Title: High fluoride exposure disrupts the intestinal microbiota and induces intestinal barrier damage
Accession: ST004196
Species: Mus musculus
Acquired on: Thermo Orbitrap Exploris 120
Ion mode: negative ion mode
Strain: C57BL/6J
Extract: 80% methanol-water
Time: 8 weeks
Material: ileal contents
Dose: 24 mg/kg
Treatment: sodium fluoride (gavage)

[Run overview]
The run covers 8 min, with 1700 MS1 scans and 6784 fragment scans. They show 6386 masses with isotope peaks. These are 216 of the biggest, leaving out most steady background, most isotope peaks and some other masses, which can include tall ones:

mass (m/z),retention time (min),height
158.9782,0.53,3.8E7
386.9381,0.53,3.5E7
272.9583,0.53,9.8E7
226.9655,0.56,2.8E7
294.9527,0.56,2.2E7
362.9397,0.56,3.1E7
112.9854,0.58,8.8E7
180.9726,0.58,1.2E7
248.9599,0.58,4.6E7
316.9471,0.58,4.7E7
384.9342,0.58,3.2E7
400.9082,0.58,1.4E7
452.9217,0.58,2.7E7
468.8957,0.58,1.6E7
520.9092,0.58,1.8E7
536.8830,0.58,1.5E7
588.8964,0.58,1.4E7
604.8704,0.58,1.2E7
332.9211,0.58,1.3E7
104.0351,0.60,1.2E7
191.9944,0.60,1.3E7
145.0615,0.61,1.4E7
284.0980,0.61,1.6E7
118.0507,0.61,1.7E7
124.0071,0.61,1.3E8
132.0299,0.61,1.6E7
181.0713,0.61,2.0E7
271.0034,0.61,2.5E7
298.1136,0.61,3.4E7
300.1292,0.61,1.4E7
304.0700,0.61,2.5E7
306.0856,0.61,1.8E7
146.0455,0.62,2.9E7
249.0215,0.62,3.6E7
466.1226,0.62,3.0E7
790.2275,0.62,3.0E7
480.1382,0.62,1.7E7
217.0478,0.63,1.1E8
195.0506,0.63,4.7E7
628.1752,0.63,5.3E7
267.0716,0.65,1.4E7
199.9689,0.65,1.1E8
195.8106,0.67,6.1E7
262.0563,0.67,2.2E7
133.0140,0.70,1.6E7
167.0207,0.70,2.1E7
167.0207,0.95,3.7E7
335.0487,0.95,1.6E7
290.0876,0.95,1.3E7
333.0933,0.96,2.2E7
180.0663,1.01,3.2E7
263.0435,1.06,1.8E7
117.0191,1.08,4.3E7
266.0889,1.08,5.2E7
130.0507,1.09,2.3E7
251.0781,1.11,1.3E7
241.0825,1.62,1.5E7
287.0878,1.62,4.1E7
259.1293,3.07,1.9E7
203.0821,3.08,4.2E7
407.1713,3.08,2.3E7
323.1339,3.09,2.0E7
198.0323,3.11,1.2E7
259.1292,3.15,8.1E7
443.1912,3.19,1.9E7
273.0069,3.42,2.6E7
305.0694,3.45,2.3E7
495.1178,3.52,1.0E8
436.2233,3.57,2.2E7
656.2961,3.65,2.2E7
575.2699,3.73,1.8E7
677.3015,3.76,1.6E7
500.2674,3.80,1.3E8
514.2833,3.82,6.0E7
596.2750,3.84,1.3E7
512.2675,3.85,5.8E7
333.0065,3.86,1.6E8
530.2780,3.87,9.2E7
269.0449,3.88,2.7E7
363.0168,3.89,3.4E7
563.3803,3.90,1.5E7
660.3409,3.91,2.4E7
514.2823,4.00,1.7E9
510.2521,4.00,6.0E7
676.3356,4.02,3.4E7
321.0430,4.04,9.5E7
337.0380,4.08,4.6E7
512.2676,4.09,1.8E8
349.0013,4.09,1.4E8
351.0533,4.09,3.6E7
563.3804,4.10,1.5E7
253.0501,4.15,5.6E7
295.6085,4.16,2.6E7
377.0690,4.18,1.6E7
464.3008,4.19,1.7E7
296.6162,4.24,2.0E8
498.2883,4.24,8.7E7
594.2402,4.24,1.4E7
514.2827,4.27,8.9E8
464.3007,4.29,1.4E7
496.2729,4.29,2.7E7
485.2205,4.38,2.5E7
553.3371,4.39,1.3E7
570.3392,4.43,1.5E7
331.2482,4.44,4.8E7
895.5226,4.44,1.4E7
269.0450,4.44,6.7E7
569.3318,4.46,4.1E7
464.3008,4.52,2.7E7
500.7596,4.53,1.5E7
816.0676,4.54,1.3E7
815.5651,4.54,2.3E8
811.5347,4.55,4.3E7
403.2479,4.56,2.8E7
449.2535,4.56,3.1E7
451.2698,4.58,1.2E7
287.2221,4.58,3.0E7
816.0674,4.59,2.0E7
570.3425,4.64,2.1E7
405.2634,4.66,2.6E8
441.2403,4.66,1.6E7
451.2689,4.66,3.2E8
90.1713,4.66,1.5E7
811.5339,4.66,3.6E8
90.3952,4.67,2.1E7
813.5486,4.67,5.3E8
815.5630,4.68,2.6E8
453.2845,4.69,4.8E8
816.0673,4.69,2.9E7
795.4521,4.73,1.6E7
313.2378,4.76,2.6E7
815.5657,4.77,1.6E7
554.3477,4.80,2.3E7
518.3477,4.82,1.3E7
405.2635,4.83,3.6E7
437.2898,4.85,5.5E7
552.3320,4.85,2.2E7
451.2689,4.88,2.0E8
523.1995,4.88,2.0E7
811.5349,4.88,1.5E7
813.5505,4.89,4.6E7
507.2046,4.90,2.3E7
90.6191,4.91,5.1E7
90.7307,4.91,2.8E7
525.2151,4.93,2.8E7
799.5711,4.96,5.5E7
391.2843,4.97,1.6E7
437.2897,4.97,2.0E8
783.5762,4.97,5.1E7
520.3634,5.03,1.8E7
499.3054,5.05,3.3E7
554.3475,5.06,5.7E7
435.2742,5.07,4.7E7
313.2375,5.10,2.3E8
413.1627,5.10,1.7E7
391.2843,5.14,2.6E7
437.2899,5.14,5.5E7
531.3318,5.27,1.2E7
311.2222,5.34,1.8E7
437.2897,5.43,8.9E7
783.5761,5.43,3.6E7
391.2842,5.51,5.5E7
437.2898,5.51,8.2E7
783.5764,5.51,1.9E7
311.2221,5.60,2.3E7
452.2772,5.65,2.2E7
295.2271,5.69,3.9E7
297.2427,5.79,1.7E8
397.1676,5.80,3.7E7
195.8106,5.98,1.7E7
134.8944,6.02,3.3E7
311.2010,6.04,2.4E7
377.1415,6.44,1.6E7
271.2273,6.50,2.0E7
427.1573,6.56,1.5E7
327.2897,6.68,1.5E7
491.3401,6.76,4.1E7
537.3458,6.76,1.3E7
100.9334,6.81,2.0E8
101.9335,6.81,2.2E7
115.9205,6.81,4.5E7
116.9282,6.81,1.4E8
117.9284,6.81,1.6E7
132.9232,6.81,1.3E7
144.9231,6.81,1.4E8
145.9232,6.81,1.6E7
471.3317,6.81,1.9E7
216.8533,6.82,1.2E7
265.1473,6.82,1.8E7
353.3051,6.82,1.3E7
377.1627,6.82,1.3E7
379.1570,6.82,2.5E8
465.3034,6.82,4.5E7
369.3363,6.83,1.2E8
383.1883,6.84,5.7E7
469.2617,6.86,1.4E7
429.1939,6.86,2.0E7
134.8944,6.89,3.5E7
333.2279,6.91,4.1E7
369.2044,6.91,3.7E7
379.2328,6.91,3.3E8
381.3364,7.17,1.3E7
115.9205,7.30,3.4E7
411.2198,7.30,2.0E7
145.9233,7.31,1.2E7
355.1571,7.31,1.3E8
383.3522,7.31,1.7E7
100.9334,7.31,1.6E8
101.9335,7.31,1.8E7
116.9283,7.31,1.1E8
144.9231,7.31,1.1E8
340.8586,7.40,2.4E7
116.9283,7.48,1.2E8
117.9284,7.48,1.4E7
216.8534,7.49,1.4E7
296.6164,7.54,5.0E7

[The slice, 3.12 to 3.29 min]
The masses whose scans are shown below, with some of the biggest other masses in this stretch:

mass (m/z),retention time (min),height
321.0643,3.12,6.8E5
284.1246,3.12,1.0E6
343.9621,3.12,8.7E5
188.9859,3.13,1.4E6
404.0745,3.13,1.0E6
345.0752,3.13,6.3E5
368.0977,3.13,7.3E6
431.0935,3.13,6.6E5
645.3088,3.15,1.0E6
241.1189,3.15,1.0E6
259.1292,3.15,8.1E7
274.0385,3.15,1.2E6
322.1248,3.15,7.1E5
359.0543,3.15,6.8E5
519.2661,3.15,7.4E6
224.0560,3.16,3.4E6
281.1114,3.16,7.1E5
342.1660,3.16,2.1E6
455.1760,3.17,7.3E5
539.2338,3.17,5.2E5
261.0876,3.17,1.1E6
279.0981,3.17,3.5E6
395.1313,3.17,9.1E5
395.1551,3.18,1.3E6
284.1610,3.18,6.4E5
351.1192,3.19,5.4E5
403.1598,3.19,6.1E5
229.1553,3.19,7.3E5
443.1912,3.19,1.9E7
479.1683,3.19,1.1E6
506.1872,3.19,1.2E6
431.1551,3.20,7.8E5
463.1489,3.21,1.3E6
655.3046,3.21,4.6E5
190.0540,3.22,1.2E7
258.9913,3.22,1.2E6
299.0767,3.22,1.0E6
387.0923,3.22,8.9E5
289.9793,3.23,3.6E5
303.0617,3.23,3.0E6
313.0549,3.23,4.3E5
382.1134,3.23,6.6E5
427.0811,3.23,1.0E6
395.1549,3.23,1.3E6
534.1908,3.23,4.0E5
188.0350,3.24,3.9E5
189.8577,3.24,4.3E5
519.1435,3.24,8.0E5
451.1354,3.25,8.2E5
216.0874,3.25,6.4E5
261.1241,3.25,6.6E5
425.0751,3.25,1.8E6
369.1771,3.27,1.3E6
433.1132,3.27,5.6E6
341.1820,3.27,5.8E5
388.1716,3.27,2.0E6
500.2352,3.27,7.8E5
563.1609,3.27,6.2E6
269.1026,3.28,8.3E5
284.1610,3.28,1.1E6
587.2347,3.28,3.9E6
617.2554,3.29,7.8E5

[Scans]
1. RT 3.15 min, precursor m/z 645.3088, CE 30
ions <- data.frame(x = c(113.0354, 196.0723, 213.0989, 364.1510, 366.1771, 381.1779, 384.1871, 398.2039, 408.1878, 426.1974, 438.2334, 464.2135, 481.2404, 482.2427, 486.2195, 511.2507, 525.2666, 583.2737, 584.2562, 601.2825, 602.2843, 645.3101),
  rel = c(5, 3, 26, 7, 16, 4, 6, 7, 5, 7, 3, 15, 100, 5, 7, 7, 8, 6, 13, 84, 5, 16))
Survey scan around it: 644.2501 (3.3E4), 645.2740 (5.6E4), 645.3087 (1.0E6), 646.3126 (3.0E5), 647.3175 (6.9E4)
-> Unknown.

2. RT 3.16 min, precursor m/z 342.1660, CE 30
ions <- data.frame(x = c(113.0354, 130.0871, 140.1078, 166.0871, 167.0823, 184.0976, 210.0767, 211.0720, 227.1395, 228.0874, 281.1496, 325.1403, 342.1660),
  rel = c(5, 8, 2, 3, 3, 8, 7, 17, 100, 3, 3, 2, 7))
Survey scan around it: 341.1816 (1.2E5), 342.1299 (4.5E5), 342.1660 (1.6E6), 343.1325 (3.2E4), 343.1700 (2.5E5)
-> C15H24N3O6-; most likely C15H25N3O6 as [M-H]-. No structure assigned.
Structure candidates for C15H25N3O6 [M-H]-, most likely first: Asp-Pro-Ile, CCC(C)C(NC(=O)C1CCCN1C(=O)C(N)CC(=O)O)C(=O)O 0.08; Asp-Pro-Leu, CC(C)CC(NC(=O)C1CCCN1C(=O)C(N)CC(=O)O)C(=O)O 0.07; other 0.85
Assigned peaks: 113.0354 C4H5N2O2-; 130.0871 C6H12NO2-; 184.0976 C9H14NO3- (C6H10N2O3 lost); 210.0767 C10H12NO4- (C5H12N2O2 lost); 211.0720 C9H11N2O4- (C6H13NO2 lost); 227.1395 C11H19N2O3- (C4H5NO3 lost); 342.1660 precursor

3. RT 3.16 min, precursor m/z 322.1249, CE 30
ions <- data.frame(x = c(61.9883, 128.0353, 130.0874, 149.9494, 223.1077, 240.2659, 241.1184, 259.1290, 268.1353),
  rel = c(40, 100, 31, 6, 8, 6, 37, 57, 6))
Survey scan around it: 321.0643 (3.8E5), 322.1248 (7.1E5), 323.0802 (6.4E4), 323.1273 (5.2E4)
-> No annotation.

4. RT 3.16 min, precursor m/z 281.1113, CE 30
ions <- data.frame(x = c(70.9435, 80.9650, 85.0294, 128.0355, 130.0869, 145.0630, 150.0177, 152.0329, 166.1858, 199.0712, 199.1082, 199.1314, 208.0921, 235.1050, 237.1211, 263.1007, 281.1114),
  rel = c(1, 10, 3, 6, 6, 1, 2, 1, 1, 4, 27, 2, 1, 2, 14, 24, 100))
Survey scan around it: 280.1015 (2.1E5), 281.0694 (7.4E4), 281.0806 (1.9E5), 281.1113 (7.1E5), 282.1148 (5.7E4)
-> Ion formula C11H18N2NaO5-; adduct and structure open. Likely class: Carboxylic acids and derivatives. This ion alone may not settle the call.
Assigned peaks: 85.0294 C4H5O2- (C7H13N2NaO3 lost); 128.0355 C5H6NO3- (C6H12NNaO2 lost); 130.0869 C6H12NO2- (C5H6NNaO3 lost); 145.0630 C8H10NaO- (C3H8N2O4 lost); 150.0177 C5H5NNaO3- (C6H13NO2 lost); 152.0329 C5H7NNaO3- (C6H11NO2 lost); 199.0712 C8H11N2O4- (C3H7NaO lost); 199.1082 C9H15N2O3- (C2H3NaO2 lost); 235.1050 C10H16N2NaO3- (CH2O2 lost); 237.1211 C10H18N2NaO3- (CO2 lost); 263.1007 C11H16N2NaO4- (H2O lost); 281.1114 precursor

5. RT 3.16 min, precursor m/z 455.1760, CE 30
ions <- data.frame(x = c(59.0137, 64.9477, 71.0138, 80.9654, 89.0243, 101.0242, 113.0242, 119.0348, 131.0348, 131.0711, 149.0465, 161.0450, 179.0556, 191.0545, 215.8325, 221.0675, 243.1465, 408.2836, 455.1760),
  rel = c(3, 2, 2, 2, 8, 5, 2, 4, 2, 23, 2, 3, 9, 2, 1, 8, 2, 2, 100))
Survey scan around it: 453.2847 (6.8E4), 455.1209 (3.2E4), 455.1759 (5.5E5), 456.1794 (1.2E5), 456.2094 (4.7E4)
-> C18H31O13-; most likely C18H32O13 as [M-H]-. No structure assigned. Likely class: Fatty Acyls.
Assigned peaks: 59.0137 C2H3O2-; 71.0138 C3H3O2-; 89.0243 C3H5O3-; 101.0242 C4H5O3-; 113.0242 C5H5O3-; 119.0348 C4H7O4-; 131.0348 C5H7O4-; 131.0711 C6H11O3-; 161.0450 C6H9O5-; 179.0556 C6H11O6-; 455.1760 precursor

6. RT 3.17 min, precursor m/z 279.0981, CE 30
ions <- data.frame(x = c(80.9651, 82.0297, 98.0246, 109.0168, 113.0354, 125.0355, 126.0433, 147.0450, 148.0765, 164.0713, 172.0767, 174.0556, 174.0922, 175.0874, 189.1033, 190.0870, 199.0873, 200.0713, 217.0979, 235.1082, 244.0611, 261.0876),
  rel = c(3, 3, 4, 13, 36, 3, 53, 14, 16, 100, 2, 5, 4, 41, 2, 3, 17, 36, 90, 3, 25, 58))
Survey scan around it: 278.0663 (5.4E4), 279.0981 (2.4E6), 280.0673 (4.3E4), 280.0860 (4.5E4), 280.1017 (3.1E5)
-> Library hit: Asp-Phe; C13H16N2O5; [M-H]-; C(C(=O)O)C(N)C(O)=NC(Cc1ccccc1)C(=O)O. Isomers are not excluded. Class: Organic acids and derivatives > Carboxylic acids and derivatives.
Assigned peaks: 82.0297 C4H4NO- (C9H11NO4 lost); 98.0246 C4H4NO2- (C9H11NO3 lost); 109.0168 C5H3NO2-•; 113.0354 C4H5N2O2- (C9H10O3 lost); 125.0355 C5H5N2O2- (C8H10O3 lost); 126.0433 C5H6N2O2-•; 147.0450 C9H7O2- (*C(Cc1ccccc1)C(=O)O); 148.0765 C9H10NO- (C4H5NO4 lost); 164.0713 C9H10NO2- (C4H5NO3 lost); 172.0767 C11H10NO- (C2H5NO4 lost); 174.0556 C10H8NO2- (C3H7NO3 lost); 174.0922 C11H12NO- (C2H3NO4 lost); 175.0874 C10H11N2O- (C3H4O4 lost); 189.1033 C11H13N2O- (C2H2O4 lost); 190.0870 C11H12NO2- (C2H3NO3 lost); 199.0873 C12H11N2O- (CH4O4 lost); 200.0713 C12H10NO2- (CH5NO3 lost); 217.0979 C12H13N2O2- (CH2O3 lost); 244.0611 C13H10NO4- (H2O + NH3 lost); 261.0876 C13H13N2O4- (H2O lost)

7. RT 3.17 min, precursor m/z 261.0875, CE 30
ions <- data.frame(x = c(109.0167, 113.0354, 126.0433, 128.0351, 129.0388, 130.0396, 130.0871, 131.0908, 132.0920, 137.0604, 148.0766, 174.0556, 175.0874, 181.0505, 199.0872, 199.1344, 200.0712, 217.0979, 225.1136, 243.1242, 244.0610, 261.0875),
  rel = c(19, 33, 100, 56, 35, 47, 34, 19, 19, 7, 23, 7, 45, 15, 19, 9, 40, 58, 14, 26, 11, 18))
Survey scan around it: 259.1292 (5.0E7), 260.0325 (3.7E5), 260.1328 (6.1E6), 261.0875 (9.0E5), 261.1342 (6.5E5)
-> Elutes with scan 6, and the two masses fit one molecule, C13H16N2O5, as [M-H]- there and [M-H-H2O]- here. That would make the ion C13H13N2O4-.
Structure candidates for C13H14N2O4 [M-H]-, most likely first: O=C(O)CC1NC(=O)C(Cc2ccccc2)NC1=O 0.38; 2-(3-amino-2,5-dioxopyrrolidin-1-yl)-3-phenylpropanoic acid, NC1CC(=O)N(C(Cc2ccccc2)C(=O)O)C1=O 0.06; other 0.56
Assigned peaks: 109.0167 C5H3NO2-•; 113.0354 C4H5N2O2- (C9H8O2 lost); 126.0433 C5H6N2O2-•; 128.0351 C5H6NO3- (C8H7NO lost); 137.0604 C8H9O2- (C5H4N2O2 lost); 148.0766 C9H10NO- (C4H3NO3 lost); 174.0556 C10H8NO2- (C3H5NO2 lost); 175.0874 C10H11N2O- (C3H2O3 lost); 181.0505 C9H9O4- (C4H4N2 lost); 199.0872 C12H11N2O- (CH2O3 lost); 200.0712 C12H10NO2- (CH3NO2 lost); 217.0979 C12H13N2O2- (CO2 lost); 244.0610 C13H10NO4- (NH3 lost); 261.0875 precursor

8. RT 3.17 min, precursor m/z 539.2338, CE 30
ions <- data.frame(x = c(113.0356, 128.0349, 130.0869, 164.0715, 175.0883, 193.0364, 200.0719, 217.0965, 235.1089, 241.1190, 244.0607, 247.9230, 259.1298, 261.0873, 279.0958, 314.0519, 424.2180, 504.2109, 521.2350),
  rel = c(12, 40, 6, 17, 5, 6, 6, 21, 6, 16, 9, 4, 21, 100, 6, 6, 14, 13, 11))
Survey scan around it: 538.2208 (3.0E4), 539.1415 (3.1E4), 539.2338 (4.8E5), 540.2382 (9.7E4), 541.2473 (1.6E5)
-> No confident match or formula.

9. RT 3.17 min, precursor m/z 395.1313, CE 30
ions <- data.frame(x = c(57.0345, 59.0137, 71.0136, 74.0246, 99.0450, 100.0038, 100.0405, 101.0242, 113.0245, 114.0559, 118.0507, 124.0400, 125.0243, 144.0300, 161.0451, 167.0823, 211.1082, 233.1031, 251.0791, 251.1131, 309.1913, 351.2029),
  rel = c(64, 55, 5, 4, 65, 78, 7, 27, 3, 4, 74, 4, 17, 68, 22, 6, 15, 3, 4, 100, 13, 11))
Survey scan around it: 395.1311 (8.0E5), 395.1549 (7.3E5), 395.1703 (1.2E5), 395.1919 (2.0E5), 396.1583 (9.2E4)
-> Unknown. The spectrum may be mixed.

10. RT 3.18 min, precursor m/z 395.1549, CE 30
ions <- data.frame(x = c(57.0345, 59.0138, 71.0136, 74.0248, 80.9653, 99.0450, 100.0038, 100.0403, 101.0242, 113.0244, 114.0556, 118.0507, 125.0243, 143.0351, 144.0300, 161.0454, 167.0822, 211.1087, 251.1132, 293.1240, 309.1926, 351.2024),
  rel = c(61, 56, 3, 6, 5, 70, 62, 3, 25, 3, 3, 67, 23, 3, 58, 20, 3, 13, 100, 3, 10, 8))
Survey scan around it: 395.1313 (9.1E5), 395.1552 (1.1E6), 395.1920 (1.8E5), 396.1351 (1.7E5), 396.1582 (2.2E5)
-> Ion formula probably C16H27O11-. The spectrum may be mixed.
Assigned peaks: 57.0345 C3H5O-; 59.0138 C2H3O2-; 99.0450 C5H7O2-; 101.0242 C4H5O3-; 125.0243 C6H5O3-; 161.0454 C6H9O5-; 251.1132 C10H19O7- (C6H8O4 lost)

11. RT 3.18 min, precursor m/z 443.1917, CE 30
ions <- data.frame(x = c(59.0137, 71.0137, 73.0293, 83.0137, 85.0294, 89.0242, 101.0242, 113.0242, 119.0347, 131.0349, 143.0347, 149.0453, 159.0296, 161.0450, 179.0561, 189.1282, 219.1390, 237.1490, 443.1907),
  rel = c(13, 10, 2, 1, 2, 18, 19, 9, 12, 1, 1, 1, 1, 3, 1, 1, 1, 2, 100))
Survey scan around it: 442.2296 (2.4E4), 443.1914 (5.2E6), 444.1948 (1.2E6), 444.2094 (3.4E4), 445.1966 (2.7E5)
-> Ion formula C21H31O10-; adduct and structure open. Likely class: Prenol lipids.
Assigned peaks: 59.0137 C2H3O2-; 71.0137 C3H3O2-; 73.0293 C3H5O2-; 83.0137 C4H3O2-; 85.0294 C4H5O2-; 89.0242 C3H5O3-; 101.0242 C4H5O3-; 113.0242 C5H5O3-; 119.0347 C4H7O4-; 131.0349 C5H7O4-; 143.0347 C6H7O4-; 149.0453 C5H9O5-; 161.0450 C6H9O5-; 179.0561 C6H11O6-; 219.1390 C14H19O2-; 237.1490 C14H21O3-; 443.1907 precursor

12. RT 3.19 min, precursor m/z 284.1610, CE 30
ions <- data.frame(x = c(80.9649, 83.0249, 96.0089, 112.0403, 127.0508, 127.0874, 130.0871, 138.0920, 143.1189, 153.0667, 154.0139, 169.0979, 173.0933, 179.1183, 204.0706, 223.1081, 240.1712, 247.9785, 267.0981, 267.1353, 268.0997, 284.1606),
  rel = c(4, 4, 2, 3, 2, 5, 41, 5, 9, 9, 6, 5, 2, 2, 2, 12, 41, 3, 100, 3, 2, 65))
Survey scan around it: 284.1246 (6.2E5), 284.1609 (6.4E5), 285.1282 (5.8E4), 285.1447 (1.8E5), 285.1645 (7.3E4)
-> C13H22N3O4-; most likely C13H23N3O4 as [M-H]-. No structure assigned. The spectrum may be mixed.

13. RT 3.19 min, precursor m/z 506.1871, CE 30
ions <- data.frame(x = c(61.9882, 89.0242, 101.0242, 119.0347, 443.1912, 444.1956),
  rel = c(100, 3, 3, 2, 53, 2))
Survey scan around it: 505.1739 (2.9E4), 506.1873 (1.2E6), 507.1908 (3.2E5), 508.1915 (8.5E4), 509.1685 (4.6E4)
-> Comes out with scan 11, and together they fit one molecule, C21H32O10, as [M-H]- there and [M+NO3]- here. That would make the ion C21H32NO13-.

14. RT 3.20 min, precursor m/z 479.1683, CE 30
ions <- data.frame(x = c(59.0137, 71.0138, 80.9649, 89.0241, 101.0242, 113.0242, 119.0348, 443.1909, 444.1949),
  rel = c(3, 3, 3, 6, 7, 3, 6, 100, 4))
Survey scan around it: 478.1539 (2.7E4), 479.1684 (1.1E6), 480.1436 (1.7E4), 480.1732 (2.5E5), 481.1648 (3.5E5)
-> Comes out with scan 11, and together they fit one molecule, C21H32O10, as [M-H]- there and [M+Cl]- here. So this ion is probably C21H32ClO10-.
Assigned peaks: 89.0241 C3H5O3-; 101.0242 C4H5O3-; 119.0348 C4H7O4-; 443.1909 C21H31O10- (HCl lost)

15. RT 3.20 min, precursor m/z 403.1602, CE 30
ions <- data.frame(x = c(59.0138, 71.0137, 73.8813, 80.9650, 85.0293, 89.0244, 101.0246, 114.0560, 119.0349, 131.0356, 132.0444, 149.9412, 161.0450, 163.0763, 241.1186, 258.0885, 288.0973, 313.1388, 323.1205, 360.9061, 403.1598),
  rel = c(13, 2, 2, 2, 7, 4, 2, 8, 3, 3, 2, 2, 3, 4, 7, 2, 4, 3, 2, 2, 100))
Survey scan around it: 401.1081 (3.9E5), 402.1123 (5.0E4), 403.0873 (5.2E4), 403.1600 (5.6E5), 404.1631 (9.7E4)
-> Ion formula probably C18H27O10-. This scan alone may not settle the call.
Structure candidates for C18H28O10 [M-H]-, most likely first: CC(=CC=CCC(C)C(CC(=O)O)OC1OC(CO)C(O)C(O)C1O)C(=O)O 0.12; other 0.88
Assigned peaks: 59.0138 C2H3O2-; 71.0137 C3H3O2-; 85.0293 C4H5O2-; 89.0244 C3H5O3-; 101.0246 C4H5O3-; 119.0349 C4H7O4-; 131.0356 C5H7O4-; 161.0450 C6H9O5-; 163.0763 C10H11O2-; 258.0885 C15H14O4-•; 403.1598 precursor

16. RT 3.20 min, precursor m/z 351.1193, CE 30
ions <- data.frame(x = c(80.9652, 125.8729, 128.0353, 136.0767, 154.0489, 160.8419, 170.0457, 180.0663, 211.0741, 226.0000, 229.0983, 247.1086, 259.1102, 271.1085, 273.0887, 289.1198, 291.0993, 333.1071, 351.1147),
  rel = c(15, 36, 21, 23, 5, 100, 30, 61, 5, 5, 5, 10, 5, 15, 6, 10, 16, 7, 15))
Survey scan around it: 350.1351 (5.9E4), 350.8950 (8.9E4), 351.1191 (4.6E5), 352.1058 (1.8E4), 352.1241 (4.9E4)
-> Ion formula C16H19N2O7-; adduct and structure open.

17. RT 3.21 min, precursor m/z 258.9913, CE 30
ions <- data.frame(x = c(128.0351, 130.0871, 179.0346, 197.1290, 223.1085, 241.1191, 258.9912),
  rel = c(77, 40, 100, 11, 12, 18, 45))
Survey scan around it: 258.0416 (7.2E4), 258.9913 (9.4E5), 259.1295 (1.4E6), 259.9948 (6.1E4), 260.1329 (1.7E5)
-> C9H7O7S-; most likely C9H8O7S as [M-H]-. No structure assigned. Some main peaks are unassigned, so the spectrum may be mixed. The spectrum may be mixed.

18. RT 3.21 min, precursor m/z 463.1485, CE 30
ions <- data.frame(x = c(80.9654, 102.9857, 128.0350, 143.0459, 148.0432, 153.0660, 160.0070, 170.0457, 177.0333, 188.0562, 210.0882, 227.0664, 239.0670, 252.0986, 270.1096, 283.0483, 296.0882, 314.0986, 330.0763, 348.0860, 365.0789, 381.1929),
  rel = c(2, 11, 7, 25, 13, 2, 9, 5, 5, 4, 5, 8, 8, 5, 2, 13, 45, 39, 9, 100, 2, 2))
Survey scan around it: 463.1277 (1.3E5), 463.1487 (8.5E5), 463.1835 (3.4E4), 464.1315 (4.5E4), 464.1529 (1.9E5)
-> No confident match or formula.

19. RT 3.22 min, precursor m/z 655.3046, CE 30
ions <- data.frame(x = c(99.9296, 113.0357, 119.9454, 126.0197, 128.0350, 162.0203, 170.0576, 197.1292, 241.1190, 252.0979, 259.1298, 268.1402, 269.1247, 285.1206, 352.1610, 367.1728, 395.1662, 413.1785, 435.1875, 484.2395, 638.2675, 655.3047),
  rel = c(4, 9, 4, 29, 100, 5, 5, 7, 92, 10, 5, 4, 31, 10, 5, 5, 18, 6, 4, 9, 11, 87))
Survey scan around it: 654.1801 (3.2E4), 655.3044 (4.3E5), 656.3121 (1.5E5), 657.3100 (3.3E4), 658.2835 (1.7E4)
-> No annotation.

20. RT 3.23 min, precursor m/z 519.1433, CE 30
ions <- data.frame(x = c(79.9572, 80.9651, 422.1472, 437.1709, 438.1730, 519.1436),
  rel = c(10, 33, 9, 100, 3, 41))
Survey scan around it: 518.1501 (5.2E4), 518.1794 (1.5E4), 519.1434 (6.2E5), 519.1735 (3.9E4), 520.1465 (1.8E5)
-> Formula candidates: C24H27N2O9S- 0.62. Top candidate: [M-H]- of C24H28N2O9S. Assuming C24H27N2O9S-: assigned ions: 437.1709 C24H25N2O6-, 80.9651 HO3S-.

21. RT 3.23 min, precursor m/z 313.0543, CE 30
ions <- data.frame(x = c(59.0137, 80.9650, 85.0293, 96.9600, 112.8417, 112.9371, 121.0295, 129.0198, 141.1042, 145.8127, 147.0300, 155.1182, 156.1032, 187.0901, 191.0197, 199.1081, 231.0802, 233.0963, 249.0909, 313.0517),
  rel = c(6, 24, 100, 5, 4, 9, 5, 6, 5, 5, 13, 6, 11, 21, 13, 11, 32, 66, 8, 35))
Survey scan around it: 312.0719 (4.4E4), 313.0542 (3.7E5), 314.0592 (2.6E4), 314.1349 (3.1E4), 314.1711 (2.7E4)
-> Not annotated.

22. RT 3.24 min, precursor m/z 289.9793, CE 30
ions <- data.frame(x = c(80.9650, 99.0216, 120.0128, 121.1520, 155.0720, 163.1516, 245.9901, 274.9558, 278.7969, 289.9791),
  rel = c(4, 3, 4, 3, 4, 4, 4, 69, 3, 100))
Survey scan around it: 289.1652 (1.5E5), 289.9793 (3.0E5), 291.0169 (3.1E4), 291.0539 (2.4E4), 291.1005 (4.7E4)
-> Formula candidates: C9H8NO6S2- 0.60. Top candidate: [M-H]- of C9H9NO6S2. Assuming C9H8NO6S2-: fragments: 245.9901 C8H8NO4S2-, 80.9650 HO3S-.

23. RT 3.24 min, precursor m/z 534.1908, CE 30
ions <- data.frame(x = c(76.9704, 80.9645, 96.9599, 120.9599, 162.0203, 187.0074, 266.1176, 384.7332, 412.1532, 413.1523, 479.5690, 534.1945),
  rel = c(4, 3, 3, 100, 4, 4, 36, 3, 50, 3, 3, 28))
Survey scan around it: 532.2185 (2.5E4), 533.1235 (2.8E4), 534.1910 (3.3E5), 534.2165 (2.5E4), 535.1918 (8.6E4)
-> Formula candidates: C25H32N3O8S- 0.46.

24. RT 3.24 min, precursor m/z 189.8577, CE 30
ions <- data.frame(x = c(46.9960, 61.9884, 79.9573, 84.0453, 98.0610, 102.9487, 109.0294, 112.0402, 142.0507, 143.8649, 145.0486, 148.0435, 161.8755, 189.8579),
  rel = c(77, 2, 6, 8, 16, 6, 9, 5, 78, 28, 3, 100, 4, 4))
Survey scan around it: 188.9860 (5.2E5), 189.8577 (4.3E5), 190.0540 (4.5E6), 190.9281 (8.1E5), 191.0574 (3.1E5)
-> Reads as inorganic or metal-containing ion. This scan alone may not settle the call. The spectrum may be mixed.

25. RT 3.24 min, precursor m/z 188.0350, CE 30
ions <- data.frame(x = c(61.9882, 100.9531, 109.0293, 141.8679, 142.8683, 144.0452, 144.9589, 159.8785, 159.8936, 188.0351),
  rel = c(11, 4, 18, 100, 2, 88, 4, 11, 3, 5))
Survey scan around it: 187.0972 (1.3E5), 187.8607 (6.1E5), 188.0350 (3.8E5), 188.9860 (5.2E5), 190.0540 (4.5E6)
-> Ion formula C10H6NO3-; adduct and structure open. This scan alone may not settle the call. The spectrum may be mixed.

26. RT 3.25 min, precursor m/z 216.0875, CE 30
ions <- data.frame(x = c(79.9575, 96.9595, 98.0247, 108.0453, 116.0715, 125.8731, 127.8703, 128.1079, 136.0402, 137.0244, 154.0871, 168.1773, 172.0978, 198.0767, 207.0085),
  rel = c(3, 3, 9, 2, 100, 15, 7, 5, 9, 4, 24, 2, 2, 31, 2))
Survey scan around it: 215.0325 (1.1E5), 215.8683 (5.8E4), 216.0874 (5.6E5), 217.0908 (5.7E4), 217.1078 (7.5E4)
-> [M-H]- of C9H15NO5; best candidate, uncertain: 2-(3-carboxypropanoylamino)-3-methylbutanoic acid, CC(C)C(NC(=O)CCC(=O)O)C(=O)O. Likely class: Carboxylic acids and derivatives.
Structure candidates for C9H15NO5 [M-H]-, most likely first: 2-(3-carboxypropanoylamino)-3-methylbutanoic acid, CC(C)C(NC(=O)CCC(=O)O)C(=O)O 0.66; N-(3-carboxypropanoyl)-norvaline, CCCC(NC(=O)CCC(=O)O)C(=O)O 0.08; other 0.26
Assigned peaks: 98.0247 C4H4NO2- (C5H10O3 lost); 116.0715 C5H10NO2- (C4H4O3 lost); 128.1079 C7H14NO- (C2O4 lost); 136.0402 C7H6NO2-; 154.0871 C8H12NO2- (CH2O3 lost); 198.0767 C9H12NO4- (H2O lost)

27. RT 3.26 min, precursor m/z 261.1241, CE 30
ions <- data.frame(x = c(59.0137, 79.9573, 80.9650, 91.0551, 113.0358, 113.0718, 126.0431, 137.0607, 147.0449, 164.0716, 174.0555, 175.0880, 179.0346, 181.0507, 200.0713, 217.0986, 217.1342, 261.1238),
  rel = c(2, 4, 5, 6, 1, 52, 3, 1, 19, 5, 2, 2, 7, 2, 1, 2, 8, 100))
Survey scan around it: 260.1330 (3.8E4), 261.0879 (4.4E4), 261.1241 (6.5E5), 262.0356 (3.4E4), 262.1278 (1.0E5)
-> Ion formula C14H17N2O3-; adduct and structure open. Likely class: Carboxylic acids and derivatives.
Assigned peaks: 91.0551 C7H7- (C7H10N2O3 lost); 113.0718 C5H9N2O- (C9H8O2 lost); 147.0449 C9H7O2- (C5H10N2O lost); 164.0716 C9H10NO2- (C5H7NO lost); 174.0555 C10H8NO2- (C4H9NO lost); 217.0986 C12H13N2O2- (C2H4O lost); 217.1342 C13H17N2O- (CO2 lost); 261.1238 precursor

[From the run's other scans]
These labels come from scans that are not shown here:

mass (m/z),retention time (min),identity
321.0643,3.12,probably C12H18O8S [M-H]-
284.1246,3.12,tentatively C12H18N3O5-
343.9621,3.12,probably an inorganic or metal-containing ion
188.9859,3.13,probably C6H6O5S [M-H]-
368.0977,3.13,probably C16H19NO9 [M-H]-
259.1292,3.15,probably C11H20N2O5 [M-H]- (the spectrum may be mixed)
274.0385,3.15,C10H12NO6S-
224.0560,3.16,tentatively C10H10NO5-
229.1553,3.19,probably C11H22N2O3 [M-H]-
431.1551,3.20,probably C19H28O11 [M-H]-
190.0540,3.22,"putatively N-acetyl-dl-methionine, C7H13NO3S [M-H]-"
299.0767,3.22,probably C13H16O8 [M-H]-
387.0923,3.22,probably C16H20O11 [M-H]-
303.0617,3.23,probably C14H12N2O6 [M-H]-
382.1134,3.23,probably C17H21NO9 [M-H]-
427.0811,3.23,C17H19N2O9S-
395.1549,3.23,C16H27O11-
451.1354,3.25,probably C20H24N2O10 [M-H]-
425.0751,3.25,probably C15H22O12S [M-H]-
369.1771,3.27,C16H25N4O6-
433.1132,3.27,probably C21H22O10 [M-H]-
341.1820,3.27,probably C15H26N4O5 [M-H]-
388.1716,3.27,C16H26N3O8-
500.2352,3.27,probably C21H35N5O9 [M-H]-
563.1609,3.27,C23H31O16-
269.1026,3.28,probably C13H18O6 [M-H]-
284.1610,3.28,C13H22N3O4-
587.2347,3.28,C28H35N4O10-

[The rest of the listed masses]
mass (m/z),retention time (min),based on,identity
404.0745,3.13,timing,probably [M+Cl]- of the molecule that gives 368.0977 (C16H19NO9)
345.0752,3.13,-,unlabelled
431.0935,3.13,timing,probably [M+NO3]- of the molecule that gives 368.0977 (C16H19NO9)
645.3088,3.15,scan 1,unlabelled
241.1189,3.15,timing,probably [M-H-H2O]- of the molecule that gives 259.1292 (C11H20N2O5)
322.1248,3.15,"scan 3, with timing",probably [M+NO3]- of the molecule that gives 259.1292 (C11H20N2O5)
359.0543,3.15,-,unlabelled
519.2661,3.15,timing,probably [2M-H]- of the molecule that gives 259.1292 (C11H20N2O5)
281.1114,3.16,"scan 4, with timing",probably [M+Na-2H]- of the molecule that gives 259.1292 (C11H20N2O5)
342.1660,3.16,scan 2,probably C15H25N3O6 [M-H]-
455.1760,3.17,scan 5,probably C18H32O13 [M-H]-
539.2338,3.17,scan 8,unlabelled
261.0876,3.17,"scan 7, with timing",probably [M-H-H2O]- of the molecule that gives 279.0981 (putatively Asp-Phe)
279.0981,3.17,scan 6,"putatively Asp-Phe, C13H16N2O5 [M-H]-"
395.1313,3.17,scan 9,unlabelled
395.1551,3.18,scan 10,tentatively C16H27O11- (the spectrum may be mixed)
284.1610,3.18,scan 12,probably C13H23N3O4 [M-H]- (the spectrum may be mixed)
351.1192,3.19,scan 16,probably C16H19N2O7-
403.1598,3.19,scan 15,tentatively C18H27O10-
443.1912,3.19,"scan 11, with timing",probably [M-H]- of the molecule that gives 479.1683 (C21H32O10)
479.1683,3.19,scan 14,probably C21H32O10 [M+Cl]-
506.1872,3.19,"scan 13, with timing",probably [M+NO3]- of the molecule that gives 479.1683 (C21H32O10)
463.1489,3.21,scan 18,unlabelled
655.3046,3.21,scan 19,unlabelled
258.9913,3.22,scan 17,probably C9H8O7S [M-H]- (the spectrum may be mixed)
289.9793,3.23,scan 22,unlabelled
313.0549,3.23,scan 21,unlabelled
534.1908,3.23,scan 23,unlabelled
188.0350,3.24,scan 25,probably C10H6NO3- (the spectrum may be mixed)
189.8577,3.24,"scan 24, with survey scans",probably an isotope peak of 187.8606
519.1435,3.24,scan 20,unlabelled
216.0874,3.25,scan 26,"tentatively 2-(3-carboxypropanoylamino)-3-methylbutanoic acid, C9H15NO5 [M-H]-"
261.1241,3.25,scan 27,C14H17N2O3-
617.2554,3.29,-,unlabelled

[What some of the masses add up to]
- At 3.13 min, 3 masses probably come from one molecule, C16H19NO9: 368.0977 [M-H]-, 404.0745 [M+Cl]- and 431.0935 [M+NO3]-.
- At 3.15 min, 5 masses probably come from one molecule, C11H20N2O5: 259.1292 [M-H]-, 322.1248 [M+NO3]-, 281.1114 [M+Na-2H]-, 241.1189 [M-H-H2O]- and 519.2661 [2M-H]-.
- At 3.17 min, 2 masses probably come from one molecule, putatively Asp-Phe (C13H16N2O5): 279.0981 [M-H]- and 261.0876 [M-H-H2O]-.
- At 3.19 min, 3 masses probably come from one molecule, C21H32O10: 479.1683 [M+Cl]-, 443.1912 [M-H]- and 506.1872 [M+NO3]-.